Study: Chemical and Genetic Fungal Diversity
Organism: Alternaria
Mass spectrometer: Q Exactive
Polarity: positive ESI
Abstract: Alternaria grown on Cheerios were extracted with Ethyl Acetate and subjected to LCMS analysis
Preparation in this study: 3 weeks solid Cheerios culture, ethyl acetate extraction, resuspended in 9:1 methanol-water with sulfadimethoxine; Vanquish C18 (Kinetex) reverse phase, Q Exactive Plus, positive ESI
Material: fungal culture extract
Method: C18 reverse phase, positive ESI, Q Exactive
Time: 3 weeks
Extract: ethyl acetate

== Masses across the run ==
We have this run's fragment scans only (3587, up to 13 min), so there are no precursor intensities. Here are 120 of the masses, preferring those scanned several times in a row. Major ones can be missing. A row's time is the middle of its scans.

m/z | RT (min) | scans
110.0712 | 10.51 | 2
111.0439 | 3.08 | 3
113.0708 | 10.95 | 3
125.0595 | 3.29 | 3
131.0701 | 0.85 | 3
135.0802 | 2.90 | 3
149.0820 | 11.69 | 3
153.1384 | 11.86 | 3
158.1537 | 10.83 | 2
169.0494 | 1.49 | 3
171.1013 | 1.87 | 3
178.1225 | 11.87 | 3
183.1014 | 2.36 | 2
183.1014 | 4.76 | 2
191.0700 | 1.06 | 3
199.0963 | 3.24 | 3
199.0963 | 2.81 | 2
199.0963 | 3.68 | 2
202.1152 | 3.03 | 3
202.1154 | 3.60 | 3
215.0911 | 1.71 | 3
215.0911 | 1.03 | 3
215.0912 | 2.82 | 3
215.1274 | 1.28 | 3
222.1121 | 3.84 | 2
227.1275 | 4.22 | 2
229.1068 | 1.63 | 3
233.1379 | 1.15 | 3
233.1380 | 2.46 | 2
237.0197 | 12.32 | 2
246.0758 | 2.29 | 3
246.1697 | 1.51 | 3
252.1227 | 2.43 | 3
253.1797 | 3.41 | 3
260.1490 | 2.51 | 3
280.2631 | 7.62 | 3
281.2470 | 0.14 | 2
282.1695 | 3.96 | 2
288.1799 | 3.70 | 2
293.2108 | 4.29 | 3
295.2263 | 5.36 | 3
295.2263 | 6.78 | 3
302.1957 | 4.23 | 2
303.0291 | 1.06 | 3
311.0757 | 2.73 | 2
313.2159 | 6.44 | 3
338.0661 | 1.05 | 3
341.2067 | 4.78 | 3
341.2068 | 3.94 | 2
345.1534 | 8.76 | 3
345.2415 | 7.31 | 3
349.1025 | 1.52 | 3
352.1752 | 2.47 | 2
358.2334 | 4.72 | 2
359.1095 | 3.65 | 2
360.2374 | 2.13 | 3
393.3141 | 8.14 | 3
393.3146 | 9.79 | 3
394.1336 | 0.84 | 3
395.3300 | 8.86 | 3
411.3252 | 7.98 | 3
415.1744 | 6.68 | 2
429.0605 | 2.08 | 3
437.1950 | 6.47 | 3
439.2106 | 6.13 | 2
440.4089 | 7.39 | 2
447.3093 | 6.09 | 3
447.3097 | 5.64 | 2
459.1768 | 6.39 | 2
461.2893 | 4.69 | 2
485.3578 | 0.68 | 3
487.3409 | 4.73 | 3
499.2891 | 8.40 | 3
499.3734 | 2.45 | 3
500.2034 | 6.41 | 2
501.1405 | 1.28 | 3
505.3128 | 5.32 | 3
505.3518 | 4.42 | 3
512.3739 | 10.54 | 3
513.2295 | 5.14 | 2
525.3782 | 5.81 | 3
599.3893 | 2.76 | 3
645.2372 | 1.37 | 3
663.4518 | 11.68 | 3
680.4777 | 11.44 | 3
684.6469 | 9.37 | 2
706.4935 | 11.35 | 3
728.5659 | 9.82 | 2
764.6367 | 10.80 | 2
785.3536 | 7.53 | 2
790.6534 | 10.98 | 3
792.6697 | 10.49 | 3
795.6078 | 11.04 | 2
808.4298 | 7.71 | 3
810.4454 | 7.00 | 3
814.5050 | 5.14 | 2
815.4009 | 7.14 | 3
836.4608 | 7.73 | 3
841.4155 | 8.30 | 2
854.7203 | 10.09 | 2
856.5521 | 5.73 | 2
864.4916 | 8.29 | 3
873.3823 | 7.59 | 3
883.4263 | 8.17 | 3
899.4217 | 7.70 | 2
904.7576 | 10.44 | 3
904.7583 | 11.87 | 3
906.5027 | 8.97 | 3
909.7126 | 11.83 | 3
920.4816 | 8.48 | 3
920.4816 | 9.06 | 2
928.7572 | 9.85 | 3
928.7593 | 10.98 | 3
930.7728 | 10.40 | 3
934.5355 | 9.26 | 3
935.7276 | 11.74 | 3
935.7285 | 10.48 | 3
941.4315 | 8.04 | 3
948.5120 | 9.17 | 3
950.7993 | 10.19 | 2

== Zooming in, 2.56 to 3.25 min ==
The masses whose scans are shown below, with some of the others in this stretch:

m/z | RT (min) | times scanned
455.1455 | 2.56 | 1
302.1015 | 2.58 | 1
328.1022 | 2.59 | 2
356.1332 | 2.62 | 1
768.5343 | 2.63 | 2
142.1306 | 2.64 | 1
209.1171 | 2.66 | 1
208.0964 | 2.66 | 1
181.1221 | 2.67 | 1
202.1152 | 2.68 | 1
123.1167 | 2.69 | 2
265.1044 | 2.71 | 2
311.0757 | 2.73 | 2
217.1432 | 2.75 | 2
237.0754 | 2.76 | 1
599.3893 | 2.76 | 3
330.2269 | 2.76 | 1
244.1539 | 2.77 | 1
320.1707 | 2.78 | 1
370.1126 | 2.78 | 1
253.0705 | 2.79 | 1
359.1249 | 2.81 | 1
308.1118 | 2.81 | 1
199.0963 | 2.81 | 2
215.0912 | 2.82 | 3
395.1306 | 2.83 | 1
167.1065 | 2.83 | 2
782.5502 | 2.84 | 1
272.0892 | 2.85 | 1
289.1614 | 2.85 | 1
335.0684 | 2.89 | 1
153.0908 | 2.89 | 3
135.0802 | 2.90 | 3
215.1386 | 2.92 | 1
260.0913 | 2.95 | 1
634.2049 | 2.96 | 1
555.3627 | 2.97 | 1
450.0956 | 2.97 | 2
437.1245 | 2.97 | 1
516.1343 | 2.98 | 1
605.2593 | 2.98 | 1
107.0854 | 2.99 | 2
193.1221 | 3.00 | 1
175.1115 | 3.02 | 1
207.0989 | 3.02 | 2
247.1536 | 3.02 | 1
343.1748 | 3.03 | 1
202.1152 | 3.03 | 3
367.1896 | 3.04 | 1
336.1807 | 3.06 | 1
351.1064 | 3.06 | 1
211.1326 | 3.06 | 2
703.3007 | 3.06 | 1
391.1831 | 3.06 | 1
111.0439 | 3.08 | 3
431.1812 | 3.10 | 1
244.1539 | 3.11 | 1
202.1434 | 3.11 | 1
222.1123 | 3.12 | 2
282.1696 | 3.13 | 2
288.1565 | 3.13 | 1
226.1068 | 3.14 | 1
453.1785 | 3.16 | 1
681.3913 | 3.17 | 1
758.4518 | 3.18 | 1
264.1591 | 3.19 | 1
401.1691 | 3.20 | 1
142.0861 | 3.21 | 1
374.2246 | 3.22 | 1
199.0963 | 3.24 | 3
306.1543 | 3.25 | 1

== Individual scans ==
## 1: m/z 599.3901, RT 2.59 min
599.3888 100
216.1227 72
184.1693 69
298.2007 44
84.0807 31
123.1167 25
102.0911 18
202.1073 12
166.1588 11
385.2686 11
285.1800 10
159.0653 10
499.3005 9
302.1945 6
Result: Tentative composition C31H55N2O9+. (p = 0.67).
Fragment ions:
  599.3888: precursor
  499.3005: C25H43N2O8+
  385.2686: C20H37N2O5+
  298.2007: C16H28NO4+
  285.1800: C14H25N2O4+
  216.1227: C10H18NO4+
  202.1073: C9H16NO4+
  184.1693: C11H22NO+
  166.1588: C11H20N+
  159.0653: C7H11O4+
  123.1167: C9H15+
  102.0911: C5H12NO+
  84.0807: C5H10N+

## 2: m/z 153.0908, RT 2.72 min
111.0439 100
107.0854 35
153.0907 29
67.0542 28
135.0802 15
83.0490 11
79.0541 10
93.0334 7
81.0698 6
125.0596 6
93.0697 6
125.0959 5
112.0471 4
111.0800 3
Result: The ion is C9H13O2+. (p = 1.00).
Fragment ions:
  153.0907: precursor
  135.0802: C9H11O+
  125.0959: C8H13O+
  125.0596: C7H9O2+
  111.0439: C6H7O2+
  107.0854: C8H11+
  93.0697: C7H9+
  93.0334: C6H5O+
  83.0490: C5H7O+
  81.0698: C6H9+
  79.0541: C6H7+
  67.0542: C5H7+

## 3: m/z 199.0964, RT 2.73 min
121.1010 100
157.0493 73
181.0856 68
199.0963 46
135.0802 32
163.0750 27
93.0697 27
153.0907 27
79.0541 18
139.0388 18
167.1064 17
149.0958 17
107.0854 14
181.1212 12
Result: The ion is C10H15O4+. (p = 1.00).
Fragment ions:
  199.0963: precursor
  181.0856: C10H13O3+
  163.0750: C10H11O2+
  157.0493: C7H9O4+
  153.0907: C9H13O2+
  139.0388: C7H7O3+
  135.0802: C9H11O+
  107.0854: C8H11+
  93.0697: C7H9+
  79.0541: C6H7+

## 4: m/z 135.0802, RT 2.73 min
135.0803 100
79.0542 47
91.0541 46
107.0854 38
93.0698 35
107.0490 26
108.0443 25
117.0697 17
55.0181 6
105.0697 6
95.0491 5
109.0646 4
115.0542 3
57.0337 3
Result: The ion is C9H11O+. (p = 1.00).
Fragment ions:
  135.0803: precursor
  117.0697: C9H9+
  109.0646: C7H9O+
  107.0854: C8H11+
  107.0490: C7H7O+
  105.0697: C8H9+
  95.0491: C6H7O+
  93.0698: C7H9+
  91.0541: C7H7+
  79.0542: C6H7+
  57.0337: C3H5O+
  55.0181: C3H3O+

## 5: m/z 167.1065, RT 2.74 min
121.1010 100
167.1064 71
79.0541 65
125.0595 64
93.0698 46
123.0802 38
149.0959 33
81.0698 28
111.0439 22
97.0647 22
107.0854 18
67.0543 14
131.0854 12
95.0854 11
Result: The ion is C10H15O2+. (p = 1.00).
Fragment ions:
  167.1064: precursor
  149.0959: C10H13O+
  131.0854: C10H11+
  125.0595: C7H9O2+
  123.0802: C8H11O+
  111.0439: C6H7O2+
  107.0854: C8H11+
  97.0647: C6H9O+
  95.0854: C7H11+
  93.0698: C7H9+
  81.0698: C6H9+
  79.0541: C6H7+
  67.0543: C5H7+

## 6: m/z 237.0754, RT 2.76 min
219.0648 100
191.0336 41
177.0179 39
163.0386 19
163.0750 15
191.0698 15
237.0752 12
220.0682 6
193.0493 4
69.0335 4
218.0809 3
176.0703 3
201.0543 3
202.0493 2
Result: Likely formula C12H12O5 ([M+H]+, ion C12H13O5+). (p = 1.00). Class: Isocoumarins and derivatives.
Ranked candidates for C12H12O5 [M+H]+:
  Orthosporin, CC(O)Cc1cc2cc(O)cc(O)c2c(=O)o1 0.57
  other 0.43
Fragment ions:
  237.0752: precursor
  219.0648: C12H11O4+
  193.0493: C10H9O4+
  191.0698: C11H11O3+
  191.0336: C10H7O4+
  177.0179: C9H5O4+
  163.0750: C10H11O2+
  163.0386: C9H7O3+

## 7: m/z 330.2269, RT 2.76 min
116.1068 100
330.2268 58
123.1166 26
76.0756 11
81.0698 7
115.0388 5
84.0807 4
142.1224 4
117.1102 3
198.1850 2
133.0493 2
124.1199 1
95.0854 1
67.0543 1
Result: Likely formula C17H31NO5 ([M+H]+, ion C17H32NO5+). (p = 0.97). Class: Fatty Acyls.
Ranked candidates for C17H31NO5 [M+H]+:
  COCCN1C(C)(C)CC(OC(=O)CCCC(=O)O)CC1(C)C (in silico) 0.09
  COCCN1C(C)(C)CC(OC(=O)CCC(=O)OC)CC1(C)C (in silico) 0.06
  other 0.85
Fragment ions:
  330.2268: precursor
  142.1224: C8H16NO+
  123.1166: C9H15+
  116.1068: C6H14NO+
  115.0388: C5H7O3+
  84.0807: C5H10N+
  81.0698: C6H9+
  76.0756: C3H10NO+

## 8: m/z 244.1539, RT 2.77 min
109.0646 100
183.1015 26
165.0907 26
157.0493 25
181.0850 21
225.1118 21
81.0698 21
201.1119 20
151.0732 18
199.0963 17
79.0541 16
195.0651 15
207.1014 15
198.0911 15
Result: Likely formula C12H18O4 ([M+NH4]+, ion C12H22NO4+). (p = 0.99).
Fragment ions:
  201.1119: C10H17O4+
  199.0963: C10H15O4+
  183.1015: C10H15O3+
  181.0850: C10H13O3+
  165.0907: C10H13O2+
  157.0493: C7H9O4+
  109.0646: C7H9O+
  81.0698: C6H9+
  79.0541: C6H7+

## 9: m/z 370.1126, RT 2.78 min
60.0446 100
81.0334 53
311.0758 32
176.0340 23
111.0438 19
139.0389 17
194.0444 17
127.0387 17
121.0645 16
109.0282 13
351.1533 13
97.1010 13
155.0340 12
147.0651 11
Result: Level 4: C16H20NO9+.
Fragment ions:
  311.0758: C14H15O8+
  194.0444: C9H8NO4+
  176.0340: C9H6NO3+
  155.0340: C7H7O4+
  147.0651: C6H11O4+
  139.0389: C7H7O3+
  127.0387: C6H7O3+
  121.0645: C8H9O+
  111.0438: C6H7O2+
  109.0282: C6H5O2+
  97.1010: C7H13+
  81.0334: C5H5O+

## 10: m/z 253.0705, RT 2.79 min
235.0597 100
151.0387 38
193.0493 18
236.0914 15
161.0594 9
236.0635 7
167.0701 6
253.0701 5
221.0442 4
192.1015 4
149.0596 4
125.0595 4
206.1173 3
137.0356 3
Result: Likely formula C12H12O6 ([M+H]+, ion C12H13O6+). (p = 0.97).
Ranked candidates for C12H12O6 [M+H]+:
  Cc1cc(O)cc2c1C(=O)CC(O)(CC(=O)O)O2 (in silico) 0.10
  5-(2,4-dihydroxy-6-methylphenyl)-3,5-dioxopentanoic acid, Cc1cc(O)cc(O)c1C(=O)CC(=O)CC(=O)O 0.06
  CC1(O)CC(=O)c2c(CC(=O)O)cc(O)cc2O1 (in silico) 0.06
  other 0.78
Fragment ions:
  253.0701: precursor
  235.0597: C12H11O5+
  193.0493: C10H9O4+
  167.0701: C9H11O3+
  161.0594: C10H9O2+
  151.0387: C8H7O3+

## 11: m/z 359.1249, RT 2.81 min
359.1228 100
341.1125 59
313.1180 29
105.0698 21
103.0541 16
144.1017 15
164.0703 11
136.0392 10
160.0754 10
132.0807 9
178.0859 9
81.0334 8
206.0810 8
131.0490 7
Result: Likely formula C18H18N2O6 ([M+H]+, ion C18H19N2O6+). (p = 0.80).
Fragment ions:
  359.1228: precursor
  341.1125: C18H17N2O5+
  313.1180: C17H17N2O4+
  206.0810: C11H12NO3+
  178.0859: C10H12NO2+
  164.0703: C9H10NO2+
  160.0754: C10H10NO+
  136.0392: C7H6NO2+
  132.0807: C9H10N+
  131.0490: C9H7O+
  105.0698: C8H9+
  103.0541: C8H7+
  81.0334: C5H5O+

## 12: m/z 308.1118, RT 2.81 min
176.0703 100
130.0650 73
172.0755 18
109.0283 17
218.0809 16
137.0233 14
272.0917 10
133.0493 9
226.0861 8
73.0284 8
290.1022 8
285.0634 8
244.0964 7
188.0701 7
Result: Likely formula C15H17NO6 ([M+H]+, ion C15H18NO6+). (p = 0.96). Class: Nucleoside and nucleotide analogues.
Fragment ions:
  290.1022: C15H16NO5+
  272.0917: C15H14NO4+
  244.0964: C14H14NO3+
  226.0861: C14H12NO2+
  218.0809: C12H12NO3+
  188.0701: C11H10NO2+
  176.0703: C10H10NO2+
  172.0755: C11H10NO+
  137.0233: C7H5O3+
  133.0493: C5H9O4+
  130.0650: C9H8N+
  109.0283: C6H5O2+
  73.0284: C3H5O2+

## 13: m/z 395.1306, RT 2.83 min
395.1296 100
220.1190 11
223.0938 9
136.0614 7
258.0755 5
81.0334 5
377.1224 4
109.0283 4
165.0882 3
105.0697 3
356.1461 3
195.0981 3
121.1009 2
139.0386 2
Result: Tentative composition C17H24NaO9+. (p = 0.64).
Ranked candidates for C17H24O9 [M+Na]+:
  C=CCC1OC(COC(C)=O)C(OC(C)=O)C(OC(C)=O)C1OC(C)=O 0.18
  other 0.82
Fragment ions:
  395.1296: precursor
  223.0938: C10H16NaO4+
  195.0981: C9H16NaO3+
  165.0882: C8H14NaO2+
  139.0386: C7H7O3+
  109.0283: C6H5O2+
  105.0697: C8H9+
  81.0334: C5H5O+

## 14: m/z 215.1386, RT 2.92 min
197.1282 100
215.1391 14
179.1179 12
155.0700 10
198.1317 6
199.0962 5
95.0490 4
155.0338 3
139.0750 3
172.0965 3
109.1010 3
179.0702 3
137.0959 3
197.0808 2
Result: [M+H]+ of C10H18N2O3. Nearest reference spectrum Dethiobiotin, CC1NC(=O)NC1CCCCCC(=O)O; the fit is partial, so an isomer is as likely. (Lipids and lipid-like molecules / Fatty Acyls).
Fragment ions:
  215.1391: precursor
  197.1282: C10H17N2O2+
  179.1179: C10H15N2O+
  137.0959: C9H13O+
  109.1010: C8H13+

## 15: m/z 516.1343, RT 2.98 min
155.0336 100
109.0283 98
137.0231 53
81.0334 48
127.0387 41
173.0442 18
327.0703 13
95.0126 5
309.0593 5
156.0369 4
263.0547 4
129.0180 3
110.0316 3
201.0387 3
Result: Likely formula C21H22O14 ([M+NH4]+, ion C21H26NO14+). (p = 0.85).
Fragment ions:
  327.0703: C14H15O9+
  309.0593: C14H13O8+
  263.0547: C13H11O6+
  173.0442: C7H9O5+
  155.0336: C7H7O4+
  137.0231: C7H5O3+
  127.0387: C6H7O3+
  109.0283: C6H5O2+
  95.0126: C5H3O2+
  81.0334: C5H5O+

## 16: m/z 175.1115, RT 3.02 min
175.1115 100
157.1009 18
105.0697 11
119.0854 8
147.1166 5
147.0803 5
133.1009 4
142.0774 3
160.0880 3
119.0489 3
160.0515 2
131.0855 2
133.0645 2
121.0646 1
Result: The ion is C12H15O+. Possibly formed in the source. (p = 1.00).
Fragment ions:
  175.1115: precursor
  160.0880: C11H12O+•
  157.1009: C12H13+
  147.1166: C11H15+
  147.0803: C10H11O+
  142.0774: C11H10+•
  133.1009: C10H13+
  133.0645: C9H9O+
  131.0855: C10H11+
  121.0646: C8H9O+
  119.0854: C9H11+
  119.0489: C8H7O+
  105.0697: C8H9+

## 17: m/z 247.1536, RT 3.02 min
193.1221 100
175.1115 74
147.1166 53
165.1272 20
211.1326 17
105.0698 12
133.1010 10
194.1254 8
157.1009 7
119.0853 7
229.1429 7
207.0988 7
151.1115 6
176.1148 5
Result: Likely formula C12H22O5 ([M+H]+, ion C12H23O5+). (p = 0.99).
Ranked candidates for C12H22O5 [M+H]+:
  6-hydroxydodecanedioic acid, O=C(O)CCCCCC(O)CCCCC(=O)O 0.12
  5-hydroxydodecanedioic acid, O=C(O)CCCCCCC(O)CCCC(=O)O 0.07
  other 0.81
Fragment ions:
  229.1429: C12H21O4+
  211.1326: C12H19O3+
  193.1221: C12H17O2+
  175.1115: C12H15O+
  165.1272: C11H17O+
  157.1009: C12H13+
  151.1115: C10H15O+
  147.1166: C11H15+
  133.1010: C10H13+
  119.0853: C9H11+
  105.0698: C8H9+

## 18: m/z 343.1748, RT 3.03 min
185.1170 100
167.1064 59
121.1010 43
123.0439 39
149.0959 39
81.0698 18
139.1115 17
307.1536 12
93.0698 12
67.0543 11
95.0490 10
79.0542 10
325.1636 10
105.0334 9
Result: Tentative composition C17H27O7+. (p = 0.82).
Fragment ions:
  325.1636: C17H25O6+
  307.1536: C17H23O5+
  185.1170: C10H17O3+
  167.1064: C10H15O2+
  149.0959: C10H13O+
  139.1115: C9H15O+
  123.0439: C7H7O2+
  105.0334: C7H5O+
  95.0490: C6H7O+
  93.0698: C7H9+
  81.0698: C6H9+
  79.0542: C6H7+
  67.0543: C5H7+

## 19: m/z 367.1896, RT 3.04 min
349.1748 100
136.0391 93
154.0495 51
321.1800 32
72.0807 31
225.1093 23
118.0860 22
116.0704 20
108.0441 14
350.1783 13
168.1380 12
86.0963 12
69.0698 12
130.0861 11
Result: By mass alone: 168.1380 C10H18NO+, 154.0495 C7H8NO3+, 130.0861 C6H12NO2+, 118.0860 C5H12NO2+, 116.0704 C5H10NO2+, 108.0441 C6H6NO+, 86.0963 C5H12N+, 72.0807 C4H10N+, 69.0698 C5H9+.

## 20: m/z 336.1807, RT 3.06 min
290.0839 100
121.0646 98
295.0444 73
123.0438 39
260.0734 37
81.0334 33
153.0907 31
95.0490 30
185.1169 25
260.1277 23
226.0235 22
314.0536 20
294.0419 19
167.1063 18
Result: Likely formula C18H25NO5 ([M+H]+, ion C18H26NO5+). (p = 0.71). Class: Carboxylic acids and derivatives. A better scan would help confirm this.
Fragment ions:
  260.1277: C15H18NO3+
  185.1169: C10H17O3+
  167.1063: C10H15O2+
  153.0907: C9H13O2+
  123.0438: C7H7O2+
  121.0646: C8H9O+
  95.0490: C6H7O+
  81.0334: C5H5O+

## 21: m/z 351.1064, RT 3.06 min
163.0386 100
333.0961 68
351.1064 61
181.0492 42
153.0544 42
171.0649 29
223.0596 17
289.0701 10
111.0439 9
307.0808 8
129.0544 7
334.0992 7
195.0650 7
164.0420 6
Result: The ion is C17H19O8+. (p = 0.99).
Fragment ions:
  351.1064: precursor
  333.0961: C17H17O7+
  307.0808: C15H15O7+
  289.0701: C15H13O6+
  223.0596: C11H11O5+
  195.0650: C10H11O4+
  181.0492: C9H9O4+
  171.0649: C8H11O4+
  163.0386: C9H7O3+
  153.0544: C8H9O3+
  129.0544: C6H9O3+
  111.0439: C6H7O2+

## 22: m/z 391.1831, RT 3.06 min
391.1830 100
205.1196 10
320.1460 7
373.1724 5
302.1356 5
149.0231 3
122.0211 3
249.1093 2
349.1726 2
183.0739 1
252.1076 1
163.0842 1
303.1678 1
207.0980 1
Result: Likely formula C18H28N2O6 ([M+Na]+, ion C18H28N2NaO6+). (p = 0.93).
Fragment ions:
  391.1830: precursor
  373.1724: C18H26N2NaO5+
  349.1726: C16H26N2NaO5+
  320.1460: C15H23NNaO5+
  303.1678: C15H24N2NaO3+
  302.1356: C15H21NNaO4+
  249.1093: C12H18NaO4+
  205.1196: C11H18NaO2+
  183.0739: C6H12N2NaO3+
  163.0842: C7H12N2NaO+
  149.0231: C8H5O3+
  122.0211: C4H5NNaO2+

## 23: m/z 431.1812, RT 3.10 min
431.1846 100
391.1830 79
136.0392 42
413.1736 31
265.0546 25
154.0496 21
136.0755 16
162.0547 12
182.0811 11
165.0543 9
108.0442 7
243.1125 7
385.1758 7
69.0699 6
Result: By mass alone: 154.0496 C7H8NO3+, 136.0755 C8H10NO+, 108.0442 C6H6NO+, 69.0699 C5H9+. Possible markers: 136.0755 (tyrosine immonium).

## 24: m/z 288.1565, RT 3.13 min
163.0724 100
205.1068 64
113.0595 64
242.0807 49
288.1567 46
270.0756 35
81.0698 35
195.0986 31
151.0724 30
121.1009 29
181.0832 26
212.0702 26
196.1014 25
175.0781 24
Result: Tentative composition C15H23NNaO3+. (p = 0.59).
Fragment ions:
  288.1567: precursor
  195.0986: C9H16NaO3+
  181.0832: C8H14NaO3+
  163.0724: C8H12NaO2+
  151.0724: C7H12NaO2+
  113.0595: C6H9O2+
  81.0698: C6H9+

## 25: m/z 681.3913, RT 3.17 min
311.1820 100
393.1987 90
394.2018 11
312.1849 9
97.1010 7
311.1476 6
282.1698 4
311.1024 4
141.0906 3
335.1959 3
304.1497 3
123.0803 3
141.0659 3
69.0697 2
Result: Tentative composition C33H58N2NaO11+. Another ion of the same compound would help confirm this. (p = 0.56).
Fragment ions:
  393.1987: C18H30N2NaO6+
  311.1820: C15H28NaO5+
  311.1476: C16H23O6+
  282.1698: C15H24NO4+
  97.1010: C7H13+

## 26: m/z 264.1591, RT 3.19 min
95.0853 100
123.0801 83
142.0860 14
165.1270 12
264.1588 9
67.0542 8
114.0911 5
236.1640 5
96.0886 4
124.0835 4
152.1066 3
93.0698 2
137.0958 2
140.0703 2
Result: The ion is C15H22NO3+. (p = 0.99).
Fragment ions:
  264.1588: precursor
  236.1640: C14H22NO2+
  165.1270: C11H17O+
  142.0860: C7H12NO2+
  123.0801: C8H11O+
  114.0911: C6H12NO+
  95.0853: C7H11+
  67.0542: C5H7+

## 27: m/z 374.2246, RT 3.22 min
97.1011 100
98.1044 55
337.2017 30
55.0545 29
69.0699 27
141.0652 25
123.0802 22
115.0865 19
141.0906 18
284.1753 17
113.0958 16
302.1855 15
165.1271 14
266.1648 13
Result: By mass alone: 165.1271 C11H17O+, 141.0906 C8H13O2+, 141.0652 C6H9N2O2+, 123.0802 C8H11O+, 115.0865 C5H11N2O+, 113.0958 C7H13O+, 97.1011 C7H13+, 69.0699 C5H9+, 55.0545 C4H7+.

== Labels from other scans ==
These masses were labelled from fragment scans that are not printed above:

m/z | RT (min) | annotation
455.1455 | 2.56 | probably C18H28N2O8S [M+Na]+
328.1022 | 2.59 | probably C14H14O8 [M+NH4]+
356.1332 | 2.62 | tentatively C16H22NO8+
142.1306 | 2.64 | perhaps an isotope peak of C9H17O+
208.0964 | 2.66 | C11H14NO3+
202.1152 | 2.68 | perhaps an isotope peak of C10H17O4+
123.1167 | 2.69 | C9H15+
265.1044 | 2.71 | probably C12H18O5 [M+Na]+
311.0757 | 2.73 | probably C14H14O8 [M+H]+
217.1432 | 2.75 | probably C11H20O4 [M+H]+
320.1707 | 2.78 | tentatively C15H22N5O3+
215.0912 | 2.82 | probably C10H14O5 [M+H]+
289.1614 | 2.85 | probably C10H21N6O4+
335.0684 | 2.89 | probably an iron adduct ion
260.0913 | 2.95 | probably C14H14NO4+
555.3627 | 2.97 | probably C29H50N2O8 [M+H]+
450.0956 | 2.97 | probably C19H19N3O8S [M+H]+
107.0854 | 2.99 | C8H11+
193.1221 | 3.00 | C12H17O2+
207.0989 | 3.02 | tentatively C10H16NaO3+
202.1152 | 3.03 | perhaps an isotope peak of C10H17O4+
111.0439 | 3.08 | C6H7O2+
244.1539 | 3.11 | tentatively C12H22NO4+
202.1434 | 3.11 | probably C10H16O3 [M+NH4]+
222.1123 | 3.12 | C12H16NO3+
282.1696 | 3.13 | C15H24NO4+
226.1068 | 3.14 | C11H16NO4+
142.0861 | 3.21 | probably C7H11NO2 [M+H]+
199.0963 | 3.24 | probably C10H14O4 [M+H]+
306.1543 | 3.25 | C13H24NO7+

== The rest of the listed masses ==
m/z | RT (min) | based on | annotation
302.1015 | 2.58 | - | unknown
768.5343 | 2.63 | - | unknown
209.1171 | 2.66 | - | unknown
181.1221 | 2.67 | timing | probably [M+H-2H2O]+ of the molecule that gives 217.1432 (C11H20O4)
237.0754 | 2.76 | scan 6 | probably C12H12O5 [M+H]+
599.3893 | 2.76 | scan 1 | tentatively C31H55N2O9+
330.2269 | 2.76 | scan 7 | probably C17H31NO5 [M+H]+
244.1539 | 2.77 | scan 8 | probably C12H18O4 [M+NH4]+
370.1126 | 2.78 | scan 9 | C16H20NO9+
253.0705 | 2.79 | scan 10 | probably C12H12O6 [M+H]+
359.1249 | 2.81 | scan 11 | probably C18H18N2O6 [M+H]+
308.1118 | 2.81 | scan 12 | probably C15H17NO6 [M+H]+
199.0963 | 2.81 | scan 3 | C10H15O4+
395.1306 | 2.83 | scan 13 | tentatively C17H24NaO9+
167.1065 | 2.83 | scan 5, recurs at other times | C10H15O2+ (perhaps background, or a peak's tail)
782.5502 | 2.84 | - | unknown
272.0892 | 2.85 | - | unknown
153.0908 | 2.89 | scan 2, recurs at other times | C9H13O2+ (perhaps background, or a peak's tail)
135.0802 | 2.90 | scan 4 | C9H11O+
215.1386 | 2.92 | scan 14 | tentatively Dethiobiotin or an isomer, C10H18N2O3 [M+H]+
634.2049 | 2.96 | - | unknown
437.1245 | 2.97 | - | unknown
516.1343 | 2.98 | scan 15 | probably C21H22O14 [M+NH4]+
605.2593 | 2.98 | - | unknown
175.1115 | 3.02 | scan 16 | C12H15O+
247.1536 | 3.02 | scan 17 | probably C12H22O5 [M+H]+
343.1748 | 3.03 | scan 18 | tentatively C17H27O7+
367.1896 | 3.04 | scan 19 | unknown
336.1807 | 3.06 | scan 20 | probably C18H25NO5 [M+H]+
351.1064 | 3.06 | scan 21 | C17H19O8+
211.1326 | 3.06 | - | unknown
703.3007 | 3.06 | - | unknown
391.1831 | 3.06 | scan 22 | probably C18H28N2O6 [M+Na]+
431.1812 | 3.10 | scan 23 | unknown
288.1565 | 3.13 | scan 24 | tentatively C15H23NNaO3+
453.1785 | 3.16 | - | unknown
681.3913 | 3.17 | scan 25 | tentatively C33H58N2NaO11+
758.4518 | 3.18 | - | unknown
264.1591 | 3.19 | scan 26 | C15H22NO3+
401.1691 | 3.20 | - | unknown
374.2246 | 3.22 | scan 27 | unknown

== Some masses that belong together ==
- At 2.75 min, 2 masses probably come from one molecule, C11H20O4: 217.1432 [M+H]+ and 181.1221 [M+H-2H2O]+.